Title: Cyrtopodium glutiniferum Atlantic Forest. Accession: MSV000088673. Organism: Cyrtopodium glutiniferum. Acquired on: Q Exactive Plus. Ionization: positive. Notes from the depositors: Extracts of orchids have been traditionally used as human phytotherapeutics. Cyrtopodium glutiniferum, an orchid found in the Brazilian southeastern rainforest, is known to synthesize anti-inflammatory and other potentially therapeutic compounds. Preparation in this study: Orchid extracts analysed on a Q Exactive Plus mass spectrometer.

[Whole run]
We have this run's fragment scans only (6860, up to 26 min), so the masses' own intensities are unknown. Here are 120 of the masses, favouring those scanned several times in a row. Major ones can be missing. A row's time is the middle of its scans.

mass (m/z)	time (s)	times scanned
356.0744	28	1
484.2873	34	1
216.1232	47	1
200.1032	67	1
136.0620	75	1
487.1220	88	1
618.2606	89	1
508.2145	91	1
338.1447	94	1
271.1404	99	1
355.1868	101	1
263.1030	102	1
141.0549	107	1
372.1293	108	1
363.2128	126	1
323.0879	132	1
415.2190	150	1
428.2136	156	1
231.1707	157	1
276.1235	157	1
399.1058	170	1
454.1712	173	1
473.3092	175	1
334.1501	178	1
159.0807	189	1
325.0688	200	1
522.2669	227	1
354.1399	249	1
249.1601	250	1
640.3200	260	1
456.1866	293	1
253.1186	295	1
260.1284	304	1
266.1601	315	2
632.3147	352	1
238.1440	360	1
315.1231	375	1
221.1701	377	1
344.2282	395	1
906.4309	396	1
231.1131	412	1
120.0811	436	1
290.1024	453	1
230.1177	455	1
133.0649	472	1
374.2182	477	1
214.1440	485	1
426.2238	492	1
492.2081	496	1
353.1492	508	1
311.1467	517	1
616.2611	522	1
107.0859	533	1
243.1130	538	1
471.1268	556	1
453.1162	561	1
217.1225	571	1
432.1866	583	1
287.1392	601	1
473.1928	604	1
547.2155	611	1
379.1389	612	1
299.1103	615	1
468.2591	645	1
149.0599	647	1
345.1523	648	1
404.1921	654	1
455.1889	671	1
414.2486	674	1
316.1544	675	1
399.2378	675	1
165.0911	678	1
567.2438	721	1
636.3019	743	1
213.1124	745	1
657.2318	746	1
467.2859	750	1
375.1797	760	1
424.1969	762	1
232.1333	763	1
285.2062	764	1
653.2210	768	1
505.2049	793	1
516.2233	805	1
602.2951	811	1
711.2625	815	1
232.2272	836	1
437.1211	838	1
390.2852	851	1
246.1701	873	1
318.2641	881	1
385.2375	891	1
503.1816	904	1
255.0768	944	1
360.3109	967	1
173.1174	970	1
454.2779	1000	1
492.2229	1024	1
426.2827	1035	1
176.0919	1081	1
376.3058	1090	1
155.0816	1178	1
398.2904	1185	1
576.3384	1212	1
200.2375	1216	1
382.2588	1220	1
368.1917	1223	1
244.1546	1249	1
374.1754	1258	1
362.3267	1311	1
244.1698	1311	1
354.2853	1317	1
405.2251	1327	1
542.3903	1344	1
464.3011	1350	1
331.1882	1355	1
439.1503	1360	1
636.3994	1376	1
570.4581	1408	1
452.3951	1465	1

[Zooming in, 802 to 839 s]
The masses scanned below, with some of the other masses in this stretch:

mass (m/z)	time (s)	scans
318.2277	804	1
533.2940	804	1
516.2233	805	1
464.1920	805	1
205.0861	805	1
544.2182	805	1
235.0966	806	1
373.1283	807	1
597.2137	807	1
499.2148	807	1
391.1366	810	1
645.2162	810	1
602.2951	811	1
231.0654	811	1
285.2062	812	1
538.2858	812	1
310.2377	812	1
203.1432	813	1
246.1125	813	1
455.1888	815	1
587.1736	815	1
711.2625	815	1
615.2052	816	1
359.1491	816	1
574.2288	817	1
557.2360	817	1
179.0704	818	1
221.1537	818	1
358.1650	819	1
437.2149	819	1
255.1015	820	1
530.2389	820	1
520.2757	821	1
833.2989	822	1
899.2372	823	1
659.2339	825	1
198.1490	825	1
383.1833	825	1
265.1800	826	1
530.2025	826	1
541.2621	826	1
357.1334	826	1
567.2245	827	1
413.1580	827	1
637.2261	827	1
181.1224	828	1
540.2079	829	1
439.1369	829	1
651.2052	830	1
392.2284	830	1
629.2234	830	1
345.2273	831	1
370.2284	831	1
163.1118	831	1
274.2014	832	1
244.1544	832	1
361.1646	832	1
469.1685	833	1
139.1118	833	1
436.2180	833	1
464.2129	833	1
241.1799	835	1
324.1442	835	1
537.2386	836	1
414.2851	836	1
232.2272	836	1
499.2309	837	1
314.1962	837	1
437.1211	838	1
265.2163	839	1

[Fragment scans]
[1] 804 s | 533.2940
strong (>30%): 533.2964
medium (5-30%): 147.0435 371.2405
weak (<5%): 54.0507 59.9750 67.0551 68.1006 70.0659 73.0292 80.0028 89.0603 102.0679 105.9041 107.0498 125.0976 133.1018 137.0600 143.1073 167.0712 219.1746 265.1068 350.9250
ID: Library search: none. No confident formula. Fragments with one fitting formula: 143.1073 C8H15O2+, 133.1018 C10H13+, 107.0498 C7H7O+, 73.0292 C3H5O2+, 70.0659 C4H8N+.

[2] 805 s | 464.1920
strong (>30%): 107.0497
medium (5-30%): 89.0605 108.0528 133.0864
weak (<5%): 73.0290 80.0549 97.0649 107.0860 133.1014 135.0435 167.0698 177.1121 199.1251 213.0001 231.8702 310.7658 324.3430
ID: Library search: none. No confident formula. Fragments with one fitting formula: 133.0864 C6H13O3+, 107.0497 C7H7O+, 89.0605 C4H9O2+.

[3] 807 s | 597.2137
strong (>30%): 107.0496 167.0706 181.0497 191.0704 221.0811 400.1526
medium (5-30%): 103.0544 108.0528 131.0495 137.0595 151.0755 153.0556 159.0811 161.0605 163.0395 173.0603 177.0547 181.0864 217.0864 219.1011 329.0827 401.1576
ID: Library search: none. No confident formula. Fragments with one fitting formula: 153.0556 C8H9O3+, 107.0496 C7H7O+, 103.0544 C8H7+.

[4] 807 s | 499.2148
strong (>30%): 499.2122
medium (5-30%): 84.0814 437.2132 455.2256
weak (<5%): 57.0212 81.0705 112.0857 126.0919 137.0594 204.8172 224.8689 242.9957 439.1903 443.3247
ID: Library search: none. No confident formula. Neutral losses: CO2 to 455.2256. Fragments with one fitting formula: 126.0919 C7H12NO+, 84.0814 C5H10N+, 81.0705 C6H9+.

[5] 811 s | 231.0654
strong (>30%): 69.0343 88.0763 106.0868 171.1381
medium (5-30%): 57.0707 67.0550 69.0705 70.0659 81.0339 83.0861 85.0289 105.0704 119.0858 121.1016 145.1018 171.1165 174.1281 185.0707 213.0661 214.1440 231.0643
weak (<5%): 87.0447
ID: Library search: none. No confident formula. Fragments with one fitting formula: 106.0868 C4H12NO2+, 88.0763 C4H10NO+, 85.0289 C4H5O2+, 81.0339 C5H5O+, 69.0343 C4H5O+.

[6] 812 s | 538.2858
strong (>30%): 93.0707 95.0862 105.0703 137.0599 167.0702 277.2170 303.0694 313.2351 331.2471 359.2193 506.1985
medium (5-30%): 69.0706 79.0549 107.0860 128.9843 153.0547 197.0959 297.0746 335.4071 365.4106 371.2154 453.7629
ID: Best ion formula, uncertain: C24H44NO12+. Another ion of the same compound would help confirm this. Estimated probability 0.77.

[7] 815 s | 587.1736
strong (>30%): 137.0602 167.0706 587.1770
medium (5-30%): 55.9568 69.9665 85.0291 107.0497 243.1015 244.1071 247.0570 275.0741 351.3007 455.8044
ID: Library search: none. Ranked ion formulas (unconfirmed): C25H35N2O10S2+, score 0.12. Fragments with one fitting formula: 107.0497 C7H7O+, 85.0291 C4H5O2+.

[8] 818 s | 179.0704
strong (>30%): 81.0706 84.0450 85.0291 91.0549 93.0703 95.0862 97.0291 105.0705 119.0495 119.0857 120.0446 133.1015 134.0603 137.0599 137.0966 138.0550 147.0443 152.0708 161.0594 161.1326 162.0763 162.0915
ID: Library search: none. No confident formula. Neutral losses: H2O to 161.0594, CH4O to 147.0443, C2H4O2 to 119.0495, C2H2O3 to 105.0705. Fragments with one fitting formula: 120.0446 C7H6NO+, 119.0857 C9H11+, 105.0705 C8H9+, 91.0549 C7H7+, 85.0291 C4H5O2+.

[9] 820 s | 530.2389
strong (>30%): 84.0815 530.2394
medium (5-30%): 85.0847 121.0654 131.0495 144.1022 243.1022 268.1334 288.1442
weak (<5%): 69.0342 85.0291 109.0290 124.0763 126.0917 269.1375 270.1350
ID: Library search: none. No confident formula. Fragments with one fitting formula: 144.1022 C7H14NO2+, 121.0654 C8H9O+, 84.0815 C5H10N+.

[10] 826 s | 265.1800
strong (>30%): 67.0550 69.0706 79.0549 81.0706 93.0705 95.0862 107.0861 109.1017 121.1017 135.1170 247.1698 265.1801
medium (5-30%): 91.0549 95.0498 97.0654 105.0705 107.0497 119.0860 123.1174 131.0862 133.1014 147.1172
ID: The ion is C16H25O3+. Estimated probability 1.00.

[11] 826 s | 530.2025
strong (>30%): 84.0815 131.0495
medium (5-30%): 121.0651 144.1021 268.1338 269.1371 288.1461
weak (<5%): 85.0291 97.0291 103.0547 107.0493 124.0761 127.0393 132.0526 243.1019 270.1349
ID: Formula only (level 4): ion C27H32NO10+; adduct uncertain.

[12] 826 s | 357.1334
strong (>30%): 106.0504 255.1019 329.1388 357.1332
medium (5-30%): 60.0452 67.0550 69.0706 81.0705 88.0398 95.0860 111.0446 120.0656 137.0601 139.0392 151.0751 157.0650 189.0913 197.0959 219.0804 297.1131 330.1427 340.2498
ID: The ion is C20H21O6+. Estimated probability 0.97.
Possible structures (probability): Conidendrin, COc1cc(C2c3cc(O)c(OC)cc3CC3C(=O)OCC32)ccc1O as [M+H]+ (0.19) | Pluviatilol, COc1cc(C2OCC3C(c4ccc5c(c4)OCO5)OCC23)ccc1O as [M+H]+ (0.04) | Nortrachelogenin, COc1cc(CC2COC(=O)C2(O)Cc2ccc(O)c(OC)c2)ccc1O as [M+H-H2O]+ (0.03) | not listed (0.74)

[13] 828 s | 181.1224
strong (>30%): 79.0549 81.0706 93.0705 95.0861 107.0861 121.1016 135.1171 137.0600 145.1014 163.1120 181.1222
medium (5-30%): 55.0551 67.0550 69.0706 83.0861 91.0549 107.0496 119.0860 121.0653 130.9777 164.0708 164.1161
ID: The ion is C11H17O2+. Estimated probability 1.00.

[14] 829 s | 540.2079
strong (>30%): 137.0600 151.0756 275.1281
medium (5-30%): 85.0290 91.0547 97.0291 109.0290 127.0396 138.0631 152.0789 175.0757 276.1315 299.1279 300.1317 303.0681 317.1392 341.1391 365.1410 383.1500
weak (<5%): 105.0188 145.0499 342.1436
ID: Likely formula C25H30O12 ([M+NH4]+, ion C25H34NO12+). Estimated probability 0.99.

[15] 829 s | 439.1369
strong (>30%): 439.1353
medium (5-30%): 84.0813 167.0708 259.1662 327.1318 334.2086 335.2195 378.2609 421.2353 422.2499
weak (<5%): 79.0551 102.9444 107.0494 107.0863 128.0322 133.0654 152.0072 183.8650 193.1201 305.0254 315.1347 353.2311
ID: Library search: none. No confident formula. Fragments with one fitting formula: 107.0863 C8H11+, 107.0494 C7H7O+, 84.0813 C5H10N+.

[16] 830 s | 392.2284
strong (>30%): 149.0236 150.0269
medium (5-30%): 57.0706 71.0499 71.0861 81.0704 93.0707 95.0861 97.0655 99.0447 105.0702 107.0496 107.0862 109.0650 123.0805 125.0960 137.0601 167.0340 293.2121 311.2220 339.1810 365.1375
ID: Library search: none. No confident formula. Fragments with one fitting formula: 149.0236 C8H5O3+, 123.0805 C8H11O+, 97.0655 C6H9O+, 81.0704 C6H9+, 71.0861 C5H11+.

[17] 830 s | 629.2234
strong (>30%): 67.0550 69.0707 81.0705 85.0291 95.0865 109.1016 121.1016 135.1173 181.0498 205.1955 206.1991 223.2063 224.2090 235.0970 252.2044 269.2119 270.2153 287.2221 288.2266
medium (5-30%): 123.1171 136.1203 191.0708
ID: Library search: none. No confident formula. Fragments with one fitting formula: 135.1173 C10H15+, 121.1016 C9H13+, 109.1016 C8H13+, 85.0291 C4H5O2+, 81.0705 C6H9+.

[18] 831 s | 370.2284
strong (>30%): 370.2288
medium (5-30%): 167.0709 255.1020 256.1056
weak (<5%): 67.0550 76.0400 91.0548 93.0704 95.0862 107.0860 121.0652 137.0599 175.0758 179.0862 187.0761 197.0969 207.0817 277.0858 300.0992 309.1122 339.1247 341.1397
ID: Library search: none. No confident formula. Fragments with one fitting formula: 121.0652 C8H9O+, 95.0862 C7H11+, 93.0704 C7H9+, 76.0400 C2H6NO2+, 67.0550 C5H7+.

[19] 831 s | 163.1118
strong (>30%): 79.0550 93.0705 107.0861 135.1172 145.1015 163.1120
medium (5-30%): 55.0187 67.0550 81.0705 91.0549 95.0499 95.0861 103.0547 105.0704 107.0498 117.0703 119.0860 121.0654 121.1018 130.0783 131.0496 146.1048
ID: The ion is C11H15O+. Estimated probability 1.00.

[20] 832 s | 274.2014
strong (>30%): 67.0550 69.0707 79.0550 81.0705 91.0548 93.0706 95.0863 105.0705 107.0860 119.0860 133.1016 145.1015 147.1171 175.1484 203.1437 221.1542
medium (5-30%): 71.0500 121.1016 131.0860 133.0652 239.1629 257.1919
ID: Likely formula C14H24O4 ([M+NH4]+, ion C14H28NO4+). Estimated probability 0.96.

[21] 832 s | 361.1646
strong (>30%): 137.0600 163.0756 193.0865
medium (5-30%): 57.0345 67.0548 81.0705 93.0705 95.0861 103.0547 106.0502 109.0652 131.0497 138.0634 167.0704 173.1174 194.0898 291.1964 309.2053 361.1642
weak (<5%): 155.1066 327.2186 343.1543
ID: The ion is C20H25O6+. Estimated probability 0.99.

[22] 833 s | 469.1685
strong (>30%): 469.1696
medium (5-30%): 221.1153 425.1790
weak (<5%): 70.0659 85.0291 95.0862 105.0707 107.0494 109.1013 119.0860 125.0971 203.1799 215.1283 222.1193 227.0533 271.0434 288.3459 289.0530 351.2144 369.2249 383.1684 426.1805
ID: Likely formula C20H30O11 ([M+Na]+, ion C20H30NaO11+). Estimated probability 0.99.

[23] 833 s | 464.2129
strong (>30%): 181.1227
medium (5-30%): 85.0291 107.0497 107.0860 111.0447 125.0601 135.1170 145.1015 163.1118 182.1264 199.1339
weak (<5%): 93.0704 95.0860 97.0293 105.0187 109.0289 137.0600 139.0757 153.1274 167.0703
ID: Appears at about the same time as scan 22, and together they fit one molecule, C20H30O11, as [M+Na]+ there and [M+NH4]+ here. The ion is then C20H34NO11+.

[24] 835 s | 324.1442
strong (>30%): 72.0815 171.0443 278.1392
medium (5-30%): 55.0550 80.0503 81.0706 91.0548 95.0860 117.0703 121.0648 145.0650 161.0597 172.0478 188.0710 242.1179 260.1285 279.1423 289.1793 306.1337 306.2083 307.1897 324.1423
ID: Likely formula C16H21NO6 ([M+H]+, ion C16H22NO6+). Estimated probability 0.98. Likely class: Carboxylic acids and derivatives.

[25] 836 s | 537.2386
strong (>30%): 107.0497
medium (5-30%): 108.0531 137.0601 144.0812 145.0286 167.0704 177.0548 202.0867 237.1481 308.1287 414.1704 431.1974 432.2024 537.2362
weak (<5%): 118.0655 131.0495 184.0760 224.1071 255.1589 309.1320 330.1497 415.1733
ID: Likely formula C33H32N2O5 ([M+H]+, ion C33H33N2O5+). Estimated probability 0.90.

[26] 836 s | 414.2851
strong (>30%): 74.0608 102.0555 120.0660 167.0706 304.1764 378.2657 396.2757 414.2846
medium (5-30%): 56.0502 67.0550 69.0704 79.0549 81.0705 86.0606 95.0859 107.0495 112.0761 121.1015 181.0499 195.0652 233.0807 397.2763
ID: Likely formula C22H39NO6 ([M+H]+, ion C22H40NO6+). Estimated probability 0.94. Likely class: Carboxylic acids and derivatives.

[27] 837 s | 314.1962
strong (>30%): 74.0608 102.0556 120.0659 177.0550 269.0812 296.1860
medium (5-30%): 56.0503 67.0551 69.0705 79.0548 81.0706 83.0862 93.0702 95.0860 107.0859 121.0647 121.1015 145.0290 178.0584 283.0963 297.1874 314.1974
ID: The ion is C16H28NO5+. Estimated probability 0.99.

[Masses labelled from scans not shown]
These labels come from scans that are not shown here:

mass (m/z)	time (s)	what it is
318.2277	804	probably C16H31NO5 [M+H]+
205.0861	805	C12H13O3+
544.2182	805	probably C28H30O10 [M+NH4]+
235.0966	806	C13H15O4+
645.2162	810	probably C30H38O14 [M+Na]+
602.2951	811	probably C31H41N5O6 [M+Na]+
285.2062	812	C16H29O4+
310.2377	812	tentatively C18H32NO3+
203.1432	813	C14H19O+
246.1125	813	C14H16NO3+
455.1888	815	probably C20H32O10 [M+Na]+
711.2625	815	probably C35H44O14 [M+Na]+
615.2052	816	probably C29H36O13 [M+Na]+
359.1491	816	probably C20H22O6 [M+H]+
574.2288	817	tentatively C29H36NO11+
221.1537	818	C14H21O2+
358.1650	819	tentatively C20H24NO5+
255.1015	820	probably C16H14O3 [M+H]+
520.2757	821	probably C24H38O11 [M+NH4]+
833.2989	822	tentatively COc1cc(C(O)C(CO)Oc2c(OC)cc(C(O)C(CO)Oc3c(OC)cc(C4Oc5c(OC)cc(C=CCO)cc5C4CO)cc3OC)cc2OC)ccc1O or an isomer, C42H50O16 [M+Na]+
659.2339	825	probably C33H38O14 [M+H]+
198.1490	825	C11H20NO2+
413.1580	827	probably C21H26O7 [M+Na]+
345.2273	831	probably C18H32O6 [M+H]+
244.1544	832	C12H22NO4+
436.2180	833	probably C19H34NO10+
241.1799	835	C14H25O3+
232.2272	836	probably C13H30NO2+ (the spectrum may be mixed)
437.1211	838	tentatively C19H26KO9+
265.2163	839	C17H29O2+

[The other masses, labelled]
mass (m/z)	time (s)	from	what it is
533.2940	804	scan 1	unlabelled
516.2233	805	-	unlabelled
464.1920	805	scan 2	unlabelled
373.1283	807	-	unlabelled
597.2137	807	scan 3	unlabelled
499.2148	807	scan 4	unlabelled
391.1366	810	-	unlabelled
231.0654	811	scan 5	unlabelled
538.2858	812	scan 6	tentatively C24H44NO12+
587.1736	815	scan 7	unlabelled
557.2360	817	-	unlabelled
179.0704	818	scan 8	unlabelled
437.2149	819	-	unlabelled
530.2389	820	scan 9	unlabelled
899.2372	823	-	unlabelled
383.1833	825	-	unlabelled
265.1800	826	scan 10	C16H25O3+
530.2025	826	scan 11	C27H32NO10+
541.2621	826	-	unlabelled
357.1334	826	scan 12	C20H21O6+
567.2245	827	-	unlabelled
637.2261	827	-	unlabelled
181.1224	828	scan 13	C11H17O2+
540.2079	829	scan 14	probably C25H30O12 [M+NH4]+
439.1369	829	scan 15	unlabelled
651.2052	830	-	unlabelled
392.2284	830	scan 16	unlabelled
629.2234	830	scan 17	unlabelled
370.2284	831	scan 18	unlabelled
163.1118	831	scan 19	C11H15O+
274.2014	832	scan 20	probably C14H24O4 [M+NH4]+
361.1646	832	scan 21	C20H25O6+
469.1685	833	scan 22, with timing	probably [M+Na]+ of the molecule that gives 464.2129 (C20H30O11)
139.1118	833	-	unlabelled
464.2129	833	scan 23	probably C20H30O11 [M+NH4]+
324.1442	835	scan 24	probably C16H21NO6 [M+H]+
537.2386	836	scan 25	probably C33H32N2O5 [M+H]+
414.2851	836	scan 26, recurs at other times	probably C22H39NO6 [M+H]+ (perhaps background, or a peak's tail)
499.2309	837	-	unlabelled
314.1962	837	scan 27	C16H28NO5+

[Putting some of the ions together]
- At 833 s, 2 masses probably come from one molecule, C20H30O11: 464.2129 [M+NH4]+ and 469.1685 [M+Na]+.